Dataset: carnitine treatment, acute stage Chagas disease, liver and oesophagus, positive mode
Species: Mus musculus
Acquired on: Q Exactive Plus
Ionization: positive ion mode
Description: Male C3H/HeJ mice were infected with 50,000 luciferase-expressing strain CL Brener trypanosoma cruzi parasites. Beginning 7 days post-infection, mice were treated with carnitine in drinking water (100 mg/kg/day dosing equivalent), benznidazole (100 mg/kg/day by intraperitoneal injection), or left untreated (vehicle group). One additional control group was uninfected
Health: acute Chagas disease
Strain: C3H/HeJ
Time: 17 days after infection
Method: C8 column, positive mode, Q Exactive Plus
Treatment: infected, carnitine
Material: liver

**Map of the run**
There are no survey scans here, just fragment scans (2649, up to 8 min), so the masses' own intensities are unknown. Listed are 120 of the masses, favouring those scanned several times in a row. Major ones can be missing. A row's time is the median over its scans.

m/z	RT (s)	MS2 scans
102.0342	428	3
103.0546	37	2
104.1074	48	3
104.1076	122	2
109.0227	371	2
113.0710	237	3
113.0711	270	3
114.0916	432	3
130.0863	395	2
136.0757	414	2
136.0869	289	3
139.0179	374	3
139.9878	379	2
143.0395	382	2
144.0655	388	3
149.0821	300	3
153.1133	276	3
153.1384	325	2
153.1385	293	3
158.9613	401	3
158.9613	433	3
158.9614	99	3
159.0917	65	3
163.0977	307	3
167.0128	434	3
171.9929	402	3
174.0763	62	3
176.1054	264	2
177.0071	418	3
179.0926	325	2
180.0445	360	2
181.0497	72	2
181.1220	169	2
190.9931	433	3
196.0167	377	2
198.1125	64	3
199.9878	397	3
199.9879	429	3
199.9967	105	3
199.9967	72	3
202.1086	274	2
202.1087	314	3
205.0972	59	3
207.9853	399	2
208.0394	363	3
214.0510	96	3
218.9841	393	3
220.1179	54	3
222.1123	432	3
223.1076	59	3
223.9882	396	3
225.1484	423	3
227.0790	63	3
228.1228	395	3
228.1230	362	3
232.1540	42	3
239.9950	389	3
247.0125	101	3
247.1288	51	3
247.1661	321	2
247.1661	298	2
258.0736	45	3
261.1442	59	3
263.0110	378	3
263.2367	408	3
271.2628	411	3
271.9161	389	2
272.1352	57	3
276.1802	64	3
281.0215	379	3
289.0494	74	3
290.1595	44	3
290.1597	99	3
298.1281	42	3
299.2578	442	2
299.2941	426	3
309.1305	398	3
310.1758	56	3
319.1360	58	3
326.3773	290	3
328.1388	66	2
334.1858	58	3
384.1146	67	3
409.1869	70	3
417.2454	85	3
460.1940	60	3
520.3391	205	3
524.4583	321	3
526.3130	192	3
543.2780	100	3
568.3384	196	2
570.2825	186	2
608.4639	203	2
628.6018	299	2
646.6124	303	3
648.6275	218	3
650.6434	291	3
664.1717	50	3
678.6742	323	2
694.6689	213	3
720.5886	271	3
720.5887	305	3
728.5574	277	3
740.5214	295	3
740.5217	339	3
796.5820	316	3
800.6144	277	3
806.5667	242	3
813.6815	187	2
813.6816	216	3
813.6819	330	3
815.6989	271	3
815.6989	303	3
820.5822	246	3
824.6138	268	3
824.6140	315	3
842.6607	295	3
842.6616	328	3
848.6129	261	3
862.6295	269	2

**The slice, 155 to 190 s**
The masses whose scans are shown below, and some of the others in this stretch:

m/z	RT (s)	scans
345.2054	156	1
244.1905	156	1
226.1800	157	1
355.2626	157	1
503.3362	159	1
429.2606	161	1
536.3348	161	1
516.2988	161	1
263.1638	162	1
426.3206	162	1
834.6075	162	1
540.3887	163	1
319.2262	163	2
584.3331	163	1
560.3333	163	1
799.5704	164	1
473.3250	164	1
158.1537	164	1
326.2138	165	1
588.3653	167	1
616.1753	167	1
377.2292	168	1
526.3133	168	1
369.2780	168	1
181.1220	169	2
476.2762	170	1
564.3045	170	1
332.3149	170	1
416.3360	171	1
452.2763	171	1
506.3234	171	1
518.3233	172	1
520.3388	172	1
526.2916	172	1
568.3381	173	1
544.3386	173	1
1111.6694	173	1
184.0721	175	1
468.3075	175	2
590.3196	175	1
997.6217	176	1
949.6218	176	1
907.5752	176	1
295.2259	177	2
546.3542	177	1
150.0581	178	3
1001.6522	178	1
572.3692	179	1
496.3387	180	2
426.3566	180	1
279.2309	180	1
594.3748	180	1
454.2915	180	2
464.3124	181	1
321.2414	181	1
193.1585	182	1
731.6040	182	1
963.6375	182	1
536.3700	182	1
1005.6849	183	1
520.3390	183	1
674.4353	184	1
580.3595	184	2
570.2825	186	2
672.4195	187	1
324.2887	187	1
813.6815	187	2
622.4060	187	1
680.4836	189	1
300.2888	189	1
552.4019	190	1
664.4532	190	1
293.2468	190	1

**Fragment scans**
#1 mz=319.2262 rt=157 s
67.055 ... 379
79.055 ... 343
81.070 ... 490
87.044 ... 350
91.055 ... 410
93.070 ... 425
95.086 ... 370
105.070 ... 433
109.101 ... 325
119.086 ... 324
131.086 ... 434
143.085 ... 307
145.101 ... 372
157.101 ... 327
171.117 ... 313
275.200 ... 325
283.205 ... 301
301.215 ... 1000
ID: C20H32O4, seen as [M+H-H2O]+. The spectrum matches PGB1, CCCCCC(O)C=CC1=C(CCCCCCC(=O)O)C(=O)CC1 (MSI level 2). Belongs to Lipids and lipid-like molecules > Fatty Acyls.
Peak formulas, by exact mass: 67.055: C5H7+; 79.055: C6H7+; 81.070: C6H9+; 87.044: C4H7O2+; 91.055: C7H7+; 93.070: C7H9+; 95.086: C7H11+; 105.070: C8H9+; 119.086: C9H11+; 131.086: C10H11+; 143.085: C11H11+; 145.101: C11H13+; 157.101: C12H13+; 171.117: C13H15+; 275.200: C18H27O2+ loss of C2H4O; 283.205: C20H27O+ loss of 2 H2O; 301.215: C20H29O2+ loss of H2O

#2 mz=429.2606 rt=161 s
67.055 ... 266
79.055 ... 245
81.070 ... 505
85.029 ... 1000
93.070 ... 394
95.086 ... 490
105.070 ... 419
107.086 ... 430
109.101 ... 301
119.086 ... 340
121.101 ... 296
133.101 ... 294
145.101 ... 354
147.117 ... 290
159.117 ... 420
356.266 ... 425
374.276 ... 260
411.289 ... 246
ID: By mass alone: 159.117 C12H15+, 147.117 C11H15+, 145.101 C11H13+, 133.101 C10H13+, 121.101 C9H13+, 119.086 C9H11+, 109.101 C8H13+, 107.086 C8H11+, 105.070 C8H9+, 95.086 C7H11+, 93.070 C7H9+, 85.029 C4H5O2+, 81.070 C6H9+, 79.055 C6H7+, 67.055 C5H7+.

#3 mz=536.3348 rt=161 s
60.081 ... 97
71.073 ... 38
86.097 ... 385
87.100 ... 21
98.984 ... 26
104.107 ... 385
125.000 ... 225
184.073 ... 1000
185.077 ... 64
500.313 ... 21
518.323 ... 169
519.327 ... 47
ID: C26H51NO8P+; most likely C26H50NO8P as [M+H]+. No structure assigned. Likely class: Glycerophospholipids.
Peak formulas, by exact mass: 60.081: C3H10N+; 86.097: C5H12N+; 104.107: C5H14NO+; 125.000: C2H6O4P+; 184.073: C5H15NO4P+; 518.323: C26H49NO7P+ loss of H2O

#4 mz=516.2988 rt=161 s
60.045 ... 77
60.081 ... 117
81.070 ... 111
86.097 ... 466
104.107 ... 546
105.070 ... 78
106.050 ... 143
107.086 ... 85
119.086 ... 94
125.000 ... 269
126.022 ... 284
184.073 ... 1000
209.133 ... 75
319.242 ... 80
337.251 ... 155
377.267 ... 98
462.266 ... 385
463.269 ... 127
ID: By mass alone: 119.086 C9H11+, 107.086 C8H11+, 106.050 C3H8NO3+, 105.070 C8H9+, 104.107 C5H14NO+, 86.097 C5H12N+, 81.070 C6H9+, 60.081 C3H10N+, 60.045 C2H6NO+. Possible markers: 104.107 (choline).

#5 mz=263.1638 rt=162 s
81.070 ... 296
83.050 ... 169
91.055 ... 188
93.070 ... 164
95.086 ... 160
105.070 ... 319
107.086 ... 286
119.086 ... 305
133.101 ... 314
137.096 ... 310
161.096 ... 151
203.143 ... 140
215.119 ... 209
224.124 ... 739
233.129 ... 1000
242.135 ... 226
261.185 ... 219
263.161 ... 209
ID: Composition C16H23O3+; not identified further.
Peak formulas, by exact mass: 81.070: C6H9+; 83.050: C5H7O+; 91.055: C7H7+; 93.070: C7H9+; 95.086: C7H11+; 105.070: C8H9+; 107.086: C8H11+; 119.086: C9H11+; 133.101: C10H13+; 137.096: C9H13O+; 161.096: C11H13O+; 203.143: C14H19O+ loss of C2H4O2

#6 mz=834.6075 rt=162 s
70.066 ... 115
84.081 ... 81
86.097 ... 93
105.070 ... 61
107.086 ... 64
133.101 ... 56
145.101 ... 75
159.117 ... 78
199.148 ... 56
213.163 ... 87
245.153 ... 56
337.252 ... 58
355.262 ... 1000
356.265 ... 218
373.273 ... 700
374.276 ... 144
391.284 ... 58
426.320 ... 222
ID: [2M+NH4]+ of C24H40O5; best candidate, uncertain: Muricholic acid, CC(CCC(=O)O)C1CCC2C3C(O)C(O)C4CC(O)CCC4(C)C3CCC12C. Likely class: Steroids and steroid derivatives. This ion alone may not settle the call.
Peak formulas, by exact mass: 70.066: C4H8N+; 84.081: C5H10N+; 86.097: C5H12N+; 105.070: C8H9+; 107.086: C8H11+; 133.101: C10H13+; 145.101: C11H13+; 159.117: C12H15+; 199.148: C15H19+; 213.163: C16H21+; 245.153: C16H21O2+; 337.252: C24H33O+; 355.262: C24H35O2+; 373.273: C24H37O3+; 391.284: C24H39O4+; 426.320: C24H44NO5+

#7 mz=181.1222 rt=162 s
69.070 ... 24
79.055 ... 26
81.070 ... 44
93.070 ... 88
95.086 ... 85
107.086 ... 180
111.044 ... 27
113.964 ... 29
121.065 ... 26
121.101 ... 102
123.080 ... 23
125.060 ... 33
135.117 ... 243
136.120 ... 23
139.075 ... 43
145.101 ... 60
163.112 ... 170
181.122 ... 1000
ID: [M+H]+ of Dihydroactinidiolide (C11H16O2); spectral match. C1CCC(C)(C)C2=CC(=O)OC12C. Class: Organoheterocyclic compounds > Benzofurans.
Peak formulas, by exact mass: 69.070: C5H9+; 79.055: C6H7+; 81.070: C6H9+; 93.070: C7H9+ loss of C4H8O2; 95.086: C7H11+ loss of C4H6O2; 107.086: C8H11+ loss of C3H6O2; 111.044: C6H7O2+ loss of C5H10; 121.065: C8H9O+ loss of C3H8O; 121.101: C9H13+ loss of C2H4O2; 123.080: C8H11O+ loss of C3H6O; 125.060: C7H9O2+ loss of C4H8; 135.117: C10H15+ loss of CH2O2; 139.075: C8H11O2+ loss of C3H6; 145.101: C11H13+ loss of 2 H2O; 163.112: C11H15O+ loss of H2O; 181.122: C11H17O2+ precursor

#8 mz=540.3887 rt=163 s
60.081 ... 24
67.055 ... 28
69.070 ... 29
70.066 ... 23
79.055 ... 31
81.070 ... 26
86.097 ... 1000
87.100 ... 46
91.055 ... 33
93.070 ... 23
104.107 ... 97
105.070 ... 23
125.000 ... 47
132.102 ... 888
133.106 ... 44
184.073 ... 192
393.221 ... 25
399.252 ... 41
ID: Ranked ion formulas (unconfirmed): C30H54NO7+, score 0.65. The first would be C30H53NO7 as [M+H]+. Assuming C30H54NO7+: fragments: 132.102 C6H14NO2+, 104.107 C5H14NO+, 86.097 C5H12N+.

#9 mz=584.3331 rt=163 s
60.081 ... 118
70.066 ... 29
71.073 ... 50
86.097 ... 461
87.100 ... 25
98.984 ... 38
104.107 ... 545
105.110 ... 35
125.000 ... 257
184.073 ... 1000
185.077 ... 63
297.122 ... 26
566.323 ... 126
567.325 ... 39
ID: Tentatively the lipid LPC 22:6;O (C30H50NO8P, [M+H]+).
Peak formulas, by exact mass: 60.081: C3H10N+; 86.097: C5H12N+; 104.107: C5H14NO+; 125.000: C2H6O4P+; 184.073: C5H15NO4P+; 566.323: C30H49NO7P+ loss of H2O

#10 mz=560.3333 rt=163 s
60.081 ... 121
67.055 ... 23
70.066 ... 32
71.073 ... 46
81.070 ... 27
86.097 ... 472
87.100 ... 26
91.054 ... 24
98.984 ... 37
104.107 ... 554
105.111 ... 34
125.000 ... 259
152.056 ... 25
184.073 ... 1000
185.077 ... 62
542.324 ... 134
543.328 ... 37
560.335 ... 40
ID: C28H51NO8P+; most likely C28H50NO8P as [M+H]+. No structure assigned. Likely class: Glycerophospholipids.
Peak formulas, by exact mass: 60.081: C3H10N+; 86.097: C5H12N+; 104.107: C5H14NO+; 125.000: C2H6O4P+; 184.073: C5H15NO4P+; 542.324: C28H49NO7P+ loss of H2O; 560.335: C28H51NO8P+ precursor

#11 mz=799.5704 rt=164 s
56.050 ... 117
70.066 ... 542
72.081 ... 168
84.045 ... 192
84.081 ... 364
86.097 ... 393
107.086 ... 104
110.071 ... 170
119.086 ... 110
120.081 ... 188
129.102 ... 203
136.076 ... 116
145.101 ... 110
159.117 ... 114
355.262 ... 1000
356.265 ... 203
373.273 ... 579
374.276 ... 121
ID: By mass alone: 159.117 C12H15+, 145.101 C11H13+, 120.081 C8H10N+, 119.086 C9H11+, 110.071 C5H8N3+, 107.086 C8H11+, 86.097 C5H12N+, 84.081 C5H10N+, 84.045 C4H6NO+, 72.081 C4H10N+, 70.066 C4H8N+, 56.050 C3H6N+. Possible markers: 120.081 (phenylalanine immonium), 110.071 (histidine immonium), 84.081 (lysine or pipecolate immonium).

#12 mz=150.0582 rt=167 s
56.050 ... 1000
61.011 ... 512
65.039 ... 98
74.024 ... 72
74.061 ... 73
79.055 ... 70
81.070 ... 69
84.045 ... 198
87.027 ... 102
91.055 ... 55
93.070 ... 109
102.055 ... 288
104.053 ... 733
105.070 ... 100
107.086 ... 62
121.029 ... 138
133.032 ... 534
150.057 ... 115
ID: Level 3: C5H11NO2S | [M+H]+ | Methionine or isomer | CSCCC(N)C(=O)O. Compound class: Carboxylic acids and derivatives.
Peak formulas, by exact mass: 56.050: C3H6N+ loss of C2H6O2S; 61.011: C2H5S+ loss of C3H7NO2; 74.024: C2H4NO2+ loss of C3H8S; 74.061: C3H8NO+ loss of C2H4OS; 84.045: C4H6NO+; 87.027: C4H7S+ loss of CH5NO2; 102.055: C4H8NO2+ loss of CH4S; 104.053: C4H10NS+ loss of CH2O2; 133.032: C5H9O2S+ loss of NH3; 150.057: C5H12NO2S+ precursor

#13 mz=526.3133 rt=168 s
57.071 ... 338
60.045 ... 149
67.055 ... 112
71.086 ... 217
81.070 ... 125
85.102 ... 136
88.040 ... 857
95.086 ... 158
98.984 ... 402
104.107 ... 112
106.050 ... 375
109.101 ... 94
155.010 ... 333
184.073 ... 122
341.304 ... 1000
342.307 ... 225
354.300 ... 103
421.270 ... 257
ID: [M+H]+ of LPS 18:0, C24H48NO9P.
Peak formulas, by exact mass: 57.071: C4H9+; 60.045: C2H6NO+; 67.055: C5H7+; 71.086: C5H11+; 81.070: C6H9+; 85.102: C6H13+; 88.040: C3H6NO2+; 95.086: C7H11+; 98.984: H4O4P+; 104.107: C5H14NO+; 106.050: C3H8NO3+; 109.101: C8H13+; 155.010: C3H8O5P+; 184.073: C5H15NO4P+; 341.304: C21H41O3+; 354.300: C21H40NO3+; 421.270: C21H42O6P+

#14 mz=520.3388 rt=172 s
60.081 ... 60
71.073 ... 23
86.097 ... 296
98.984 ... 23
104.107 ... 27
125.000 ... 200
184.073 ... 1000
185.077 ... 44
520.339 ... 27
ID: [M+H]+ of LPC 18:2, C26H50NO7P (rule-based lipid annotation).
Peak formulas, by exact mass: 60.081: C3H10N+; 86.097: C5H12N+; 125.000: C2H6O4P+; 184.073: C5H15NO4P+; 520.339: C26H51NO7P+ precursor

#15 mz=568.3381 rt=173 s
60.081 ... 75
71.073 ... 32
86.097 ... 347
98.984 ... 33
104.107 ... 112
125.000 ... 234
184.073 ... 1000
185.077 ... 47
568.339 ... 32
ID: LPC 22:6, C30H50NO7P, [M+H]+; lysophosphatidylcholine by its class-specific fragments.
Peak formulas, by exact mass: 60.081: C3H10N+; 86.097: C5H12N+; 104.107: C5H14NO+; 125.000: C2H6O4P+; 184.073: C5H15NO4P+; 568.339: C30H51NO7P+ precursor

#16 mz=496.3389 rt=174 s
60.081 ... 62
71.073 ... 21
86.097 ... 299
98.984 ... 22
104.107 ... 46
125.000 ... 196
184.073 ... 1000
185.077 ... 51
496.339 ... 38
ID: [M+H]+ of LPC 16:0, C24H50NO7P (rule-based lipid annotation).
Peak formulas, by exact mass: 60.081: C3H10N+; 86.097: C5H12N+; 104.107: C5H14NO+; 125.000: C2H6O4P+; 184.073: C5H15NO4P+; 496.339: C24H51NO7P+ precursor

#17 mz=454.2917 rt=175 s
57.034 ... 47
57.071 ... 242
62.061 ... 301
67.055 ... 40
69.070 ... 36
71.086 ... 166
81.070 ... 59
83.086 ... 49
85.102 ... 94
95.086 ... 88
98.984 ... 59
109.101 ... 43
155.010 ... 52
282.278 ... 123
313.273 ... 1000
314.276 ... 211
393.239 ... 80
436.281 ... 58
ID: Fragments are those of a lysophosphatidylethanolamine. Mass fits LPE 16:0, C21H44NO7P, as [M+H]+.
Peak formulas, by exact mass: 57.034: C3H5O+; 57.071: C4H9+; 62.061: C2H8NO+; 71.086: C5H11+; 81.070: C6H9+; 83.086: C6H11+; 85.102: C6H13+; 95.086: C7H11+; 98.984: H4O4P+; 109.101: C8H13+; 155.010: C3H8O5P+; 282.278: C18H36NO+; 313.273: C19H37O3+; 393.239: C19H38O6P+ loss of C2H7NO; 436.281: C21H43NO6P+ loss of H2O

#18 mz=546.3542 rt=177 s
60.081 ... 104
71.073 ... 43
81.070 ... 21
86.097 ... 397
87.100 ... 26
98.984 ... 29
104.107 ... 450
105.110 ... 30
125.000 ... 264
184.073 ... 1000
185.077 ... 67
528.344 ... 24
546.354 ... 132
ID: Lipid: LPC 20:3 (C28H52NO7P, [M+H]+).
Peak formulas, by exact mass: 60.081: C3H10N+; 86.097: C5H12N+; 104.107: C5H14NO+; 125.000: C2H6O4P+; 184.073: C5H15NO4P+; 546.354: C28H53NO7P+ precursor

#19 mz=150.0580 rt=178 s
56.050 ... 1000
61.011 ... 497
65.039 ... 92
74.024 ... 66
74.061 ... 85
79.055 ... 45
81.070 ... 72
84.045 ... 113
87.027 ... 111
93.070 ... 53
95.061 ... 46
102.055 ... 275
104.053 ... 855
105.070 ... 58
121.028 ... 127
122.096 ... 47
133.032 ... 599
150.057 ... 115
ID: Level 2: Methionine | C5H11NO2S | [M+H]+ | CSCCC(N)C(=O)O. Belongs to Organic acids and derivatives / Carboxylic acids and derivatives.
Peak formulas, by exact mass: 56.050: C3H6N+ loss of C2H6O2S; 61.011: C2H5S+ loss of C3H7NO2; 74.024: C2H4NO2+ loss of C3H8S; 74.061: C3H8NO+ loss of C2H4OS; 84.045: C4H6NO+; 87.027: C4H7S+ loss of CH5NO2; 102.055: C4H8NO2+ loss of CH4S; 104.053: C4H10NS+ loss of CH2O2; 133.032: C5H9O2S+ loss of NH3; 150.057: C5H12NO2S+ precursor

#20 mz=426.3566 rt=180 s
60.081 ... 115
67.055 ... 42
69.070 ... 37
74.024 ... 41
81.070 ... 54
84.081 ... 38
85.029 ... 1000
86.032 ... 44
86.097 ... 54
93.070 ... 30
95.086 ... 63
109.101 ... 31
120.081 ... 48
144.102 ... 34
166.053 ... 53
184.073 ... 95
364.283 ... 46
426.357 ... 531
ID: CAR 18:1, C25H47NO4, [M+H]+; acylcarnitine by its class-specific fragments.
Peak formulas, by exact mass: 60.081: C3H10N+; 67.055: C5H7+; 74.024: C2H4NO2+; 81.070: C6H9+; 85.029: C4H5O2+; 86.097: C5H12N+; 95.086: C7H11+; 120.081: C8H10N+; 364.283: C22H38NO3+; 426.357: C25H48NO4+ precursor

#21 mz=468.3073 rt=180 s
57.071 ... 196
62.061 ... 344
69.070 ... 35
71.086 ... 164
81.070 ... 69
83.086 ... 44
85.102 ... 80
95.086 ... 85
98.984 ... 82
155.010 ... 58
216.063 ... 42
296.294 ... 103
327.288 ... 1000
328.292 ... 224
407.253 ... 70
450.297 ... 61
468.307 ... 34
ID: LPE 17:0, C22H46NO7P, [M+H]+; lysophosphatidylethanolamine by its class-specific fragments.
Peak formulas, by exact mass: 57.071: C4H9+; 62.061: C2H8NO+; 71.086: C5H11+; 81.070: C6H9+; 83.086: C6H11+; 85.102: C6H13+; 95.086: C7H11+; 98.984: H4O4P+; 155.010: C3H8O5P+; 216.063: C5H15NO6P+; 296.294: C19H38NO+; 327.288: C20H39O3+; 450.297: C22H45NO6P+ loss of H2O; 468.307: C22H47NO7P+ precursor

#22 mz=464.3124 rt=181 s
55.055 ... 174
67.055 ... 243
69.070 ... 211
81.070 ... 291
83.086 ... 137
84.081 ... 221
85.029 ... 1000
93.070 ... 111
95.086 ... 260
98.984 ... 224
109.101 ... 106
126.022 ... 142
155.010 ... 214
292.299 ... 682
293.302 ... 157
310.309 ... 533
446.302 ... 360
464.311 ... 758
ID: Comes out with scan 20, and together they fit one molecule, C25H47NO4, as [M+H]+ there and [M+K]+ here. Likely the lipid CAR 18:1 (C25H47NO4, [M+K]+). This ion alone may not settle the call.
Peak formulas, by exact mass: 55.055: C4H7+; 67.055: C5H7+; 69.070: C5H9+; 81.070: C6H9+; 83.086: C6H11+; 84.081: C5H10N+; 85.029: C4H5O2+; 93.070: C7H9+; 95.086: C7H11+; 98.984: C2H4KO2+; 109.101: C8H13+; 155.010: C5H8KO3+; 292.299: C20H38N+; 310.309: C20H40NO+; 446.302: C25H45KNO3+ loss of H2O; 464.311: C25H47KNO4+ precursor

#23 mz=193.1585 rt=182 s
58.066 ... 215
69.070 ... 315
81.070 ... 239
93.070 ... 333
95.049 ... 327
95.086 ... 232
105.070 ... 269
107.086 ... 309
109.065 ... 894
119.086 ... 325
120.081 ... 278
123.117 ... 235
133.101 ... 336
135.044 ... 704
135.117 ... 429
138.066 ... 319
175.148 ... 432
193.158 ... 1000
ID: Precursor loses H2O to 175.148. By mass alone: 135.117 C10H15+, 133.101 C10H13+, 123.117 C9H15+, 120.081 C8H10N+, 119.086 C9H11+, 107.086 C8H11+, 105.070 C8H9+, 95.086 C7H11+, 95.049 C6H7O+, 93.070 C7H9+, 81.070 C6H9+, 69.070 C5H9+. Possible markers: 120.081 (phenylalanine immonium).

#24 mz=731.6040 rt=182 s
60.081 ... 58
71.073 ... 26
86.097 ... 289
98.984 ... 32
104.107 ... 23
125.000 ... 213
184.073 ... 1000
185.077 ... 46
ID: SM 36:1;O2, C41H83N2O6P, [M+H]+; sphingomyelin by its class-specific fragments.
Peak formulas, by exact mass: 60.081: C3H10N+; 86.097: C5H12N+; 125.000: C2H6O4P+; 184.073: C5H15NO4P+

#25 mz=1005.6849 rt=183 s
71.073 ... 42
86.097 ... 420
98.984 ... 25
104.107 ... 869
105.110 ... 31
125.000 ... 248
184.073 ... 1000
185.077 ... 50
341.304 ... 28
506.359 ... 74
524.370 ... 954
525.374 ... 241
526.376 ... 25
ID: By mass alone: 104.107 C5H14NO+, 86.097 C5H12N+. Possible markers: 104.107 (choline).

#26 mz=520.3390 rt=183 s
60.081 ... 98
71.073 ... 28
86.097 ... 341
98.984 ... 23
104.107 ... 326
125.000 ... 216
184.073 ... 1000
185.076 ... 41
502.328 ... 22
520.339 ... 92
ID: lysophosphatidylcholine; LPC 18:2; C26H50NO7P; [M+H]+.
Peak formulas, by exact mass: 60.081: C3H10N+; 86.097: C5H12N+; 104.107: C5H14NO+; 125.000: C2H6O4P+; 184.073: C5H15NO4P+; 520.339: C26H51NO7P+ precursor

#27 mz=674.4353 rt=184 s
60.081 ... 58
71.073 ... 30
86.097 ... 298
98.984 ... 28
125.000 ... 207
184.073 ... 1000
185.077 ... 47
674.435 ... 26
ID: Best ion formula, uncertain: C35H65NO9P+. Likely class: Glycerophospholipids.
Peak formulas, by exact mass: 60.081: C3H10N+; 86.097: C5H12N+; 125.000: C2H6O4P+; 184.073: C5H15NO4P+; 674.435: C35H65NO9P+ precursor

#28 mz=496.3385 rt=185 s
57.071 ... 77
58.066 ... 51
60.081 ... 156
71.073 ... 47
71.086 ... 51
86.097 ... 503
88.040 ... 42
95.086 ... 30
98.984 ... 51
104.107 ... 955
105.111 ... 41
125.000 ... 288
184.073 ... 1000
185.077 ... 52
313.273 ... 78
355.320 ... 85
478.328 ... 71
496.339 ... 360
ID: Composition C24H51NO7P+; not identified further. Likely class: Glycerophospholipids.
Peak formulas, by exact mass: 57.071: C4H9+; 58.066: C3H8N+; 60.081: C3H10N+; 71.086: C5H11+; 86.097: C5H12N+; 88.040: C3H6NO2+; 98.984: H4O4P+; 104.107: C5H14NO+; 125.000: C2H6O4P+; 184.073: C5H15NO4P+; 313.273: C19H37O3+; 355.320: C22H43O3+; 478.328: C24H49NO6P+ loss of H2O; 496.339: C24H51NO7P+ precursor

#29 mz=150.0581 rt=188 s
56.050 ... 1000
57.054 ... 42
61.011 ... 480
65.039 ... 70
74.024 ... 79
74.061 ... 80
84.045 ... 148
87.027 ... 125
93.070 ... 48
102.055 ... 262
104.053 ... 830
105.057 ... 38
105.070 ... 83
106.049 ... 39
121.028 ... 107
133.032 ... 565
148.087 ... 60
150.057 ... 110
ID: C5H11NO2S, seen as [M+H]+. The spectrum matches Methionine, CSCCC(N)C(=O)O (MSI level 2). Class: Organic acids and derivatives > Carboxylic acids and derivatives.
Peak formulas, by exact mass: 56.050: C3H6N+ loss of C2H6O2S; 61.011: C2H5S+ loss of C3H7NO2; 74.024: C2H4NO2+ loss of C3H8S; 74.061: C3H8NO+ loss of C2H4OS; 84.045: C4H6NO+; 87.027: C4H7S+ loss of CH5NO2; 102.055: C4H8NO2+ loss of CH4S; 104.053: C4H10NS+ loss of CH2O2; 133.032: C5H9O2S+ loss of NH3; 150.057: C5H12NO2S+ precursor

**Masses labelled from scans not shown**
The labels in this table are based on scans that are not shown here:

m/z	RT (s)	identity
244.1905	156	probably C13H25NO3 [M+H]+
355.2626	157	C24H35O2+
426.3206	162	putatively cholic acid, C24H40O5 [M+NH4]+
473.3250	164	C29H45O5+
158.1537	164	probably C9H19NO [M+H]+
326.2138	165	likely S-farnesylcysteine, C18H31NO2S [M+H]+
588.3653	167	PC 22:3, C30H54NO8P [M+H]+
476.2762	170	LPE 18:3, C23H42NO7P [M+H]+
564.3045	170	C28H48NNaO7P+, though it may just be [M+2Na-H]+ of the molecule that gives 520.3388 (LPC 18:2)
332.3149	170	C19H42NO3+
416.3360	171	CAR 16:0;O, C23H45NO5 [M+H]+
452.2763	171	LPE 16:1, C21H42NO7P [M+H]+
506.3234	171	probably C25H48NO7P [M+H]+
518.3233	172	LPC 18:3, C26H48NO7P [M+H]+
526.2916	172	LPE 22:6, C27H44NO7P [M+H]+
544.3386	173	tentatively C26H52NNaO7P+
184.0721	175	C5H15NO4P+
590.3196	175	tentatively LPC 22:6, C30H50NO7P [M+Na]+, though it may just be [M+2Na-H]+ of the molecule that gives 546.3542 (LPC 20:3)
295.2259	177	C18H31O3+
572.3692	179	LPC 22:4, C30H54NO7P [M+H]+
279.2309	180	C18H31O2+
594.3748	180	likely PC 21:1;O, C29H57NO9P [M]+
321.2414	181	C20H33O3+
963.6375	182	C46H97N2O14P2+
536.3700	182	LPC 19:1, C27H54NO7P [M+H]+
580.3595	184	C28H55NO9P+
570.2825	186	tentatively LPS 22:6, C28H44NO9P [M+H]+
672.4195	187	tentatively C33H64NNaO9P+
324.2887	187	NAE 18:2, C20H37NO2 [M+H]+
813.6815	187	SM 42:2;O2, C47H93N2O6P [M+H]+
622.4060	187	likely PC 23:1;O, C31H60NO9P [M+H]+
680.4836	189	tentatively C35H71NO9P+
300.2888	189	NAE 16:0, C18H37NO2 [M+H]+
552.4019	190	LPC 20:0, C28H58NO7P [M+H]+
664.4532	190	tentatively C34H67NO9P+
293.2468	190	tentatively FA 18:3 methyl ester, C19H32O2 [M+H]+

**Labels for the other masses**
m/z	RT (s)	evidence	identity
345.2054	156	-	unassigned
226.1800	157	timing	probably [M+H-H2O]+ of the molecule that gives 244.1905 (C13H25NO3)
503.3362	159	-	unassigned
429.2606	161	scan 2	unassigned
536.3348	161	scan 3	probably C26H50NO8P [M+H]+
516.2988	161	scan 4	unassigned
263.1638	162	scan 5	C16H23O3+
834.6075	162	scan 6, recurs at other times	tentatively Muricholic acid, C24H40O5 [2M+NH4]+ (perhaps background, or a peak's tail)
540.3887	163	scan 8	unassigned
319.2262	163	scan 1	putatively PGB1, C20H32O4 [M+H-H2O]+
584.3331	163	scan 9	tentatively LPC 22:6;O, C30H50NO8P [M+H]+
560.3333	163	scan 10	probably C28H50NO8P [M+H]+
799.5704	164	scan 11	unassigned
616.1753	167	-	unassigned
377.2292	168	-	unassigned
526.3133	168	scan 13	LPS 18:0, C24H48NO9P [M+H]+
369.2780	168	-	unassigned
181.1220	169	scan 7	putatively Dihydroactinidiolide, C11H16O2 [M+H]+
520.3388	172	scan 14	LPC 18:2, C26H50NO7P [M+H]+
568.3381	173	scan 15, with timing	LPC 22:6, C30H50NO7P [M+H]+, though it may just be [M+Na]+ of the molecule that gives 546.3542 (LPC 20:3)
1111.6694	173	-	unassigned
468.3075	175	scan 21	LPE 17:0, C22H46NO7P [M+H]+
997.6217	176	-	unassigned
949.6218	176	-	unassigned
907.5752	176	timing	probably [2M+H]+ of the molecule that gives 454.2915 (LPE 16:0)
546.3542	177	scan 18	LPC 20:3, C28H52NO7P [M+H]+
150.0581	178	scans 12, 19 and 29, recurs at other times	putatively Methionine, C5H11NO2S [M+H]+ (perhaps background, or a peak's tail)
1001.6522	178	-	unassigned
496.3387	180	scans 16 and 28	LPC 16:0, C24H50NO7P [M+H]+
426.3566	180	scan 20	CAR 18:1, C25H47NO4 [M+H]+
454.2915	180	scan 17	LPE 16:0, C21H44NO7P [M+H]+
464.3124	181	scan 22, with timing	probably [M+K]+ of the molecule that gives 426.3566 (CAR 18:1)
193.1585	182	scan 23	unassigned
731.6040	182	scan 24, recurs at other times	SM 36:1;O2, C41H83N2O6P [M+H]+ (perhaps background, or a peak's tail)
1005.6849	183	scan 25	unassigned
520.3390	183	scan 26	LPC 18:2, C26H50NO7P [M+H]+
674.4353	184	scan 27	tentatively C35H65NO9P+

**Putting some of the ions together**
- At 156 s, 2 masses probably come from one molecule, C13H25NO3: 244.1905 [M+H]+ and 226.1800 [M+H-H2O]+.
- At 180 s, 2 masses probably come from one molecule, CAR 18:1 (C25H47NO4): 426.3566 [M+H]+ and 464.3124 [M+K]+.
- At 180 s, 2 masses probably come from one molecule, LPE 16:0 (C21H44NO7P): 454.2915 [M+H]+ and 907.5752 [2M+H]+.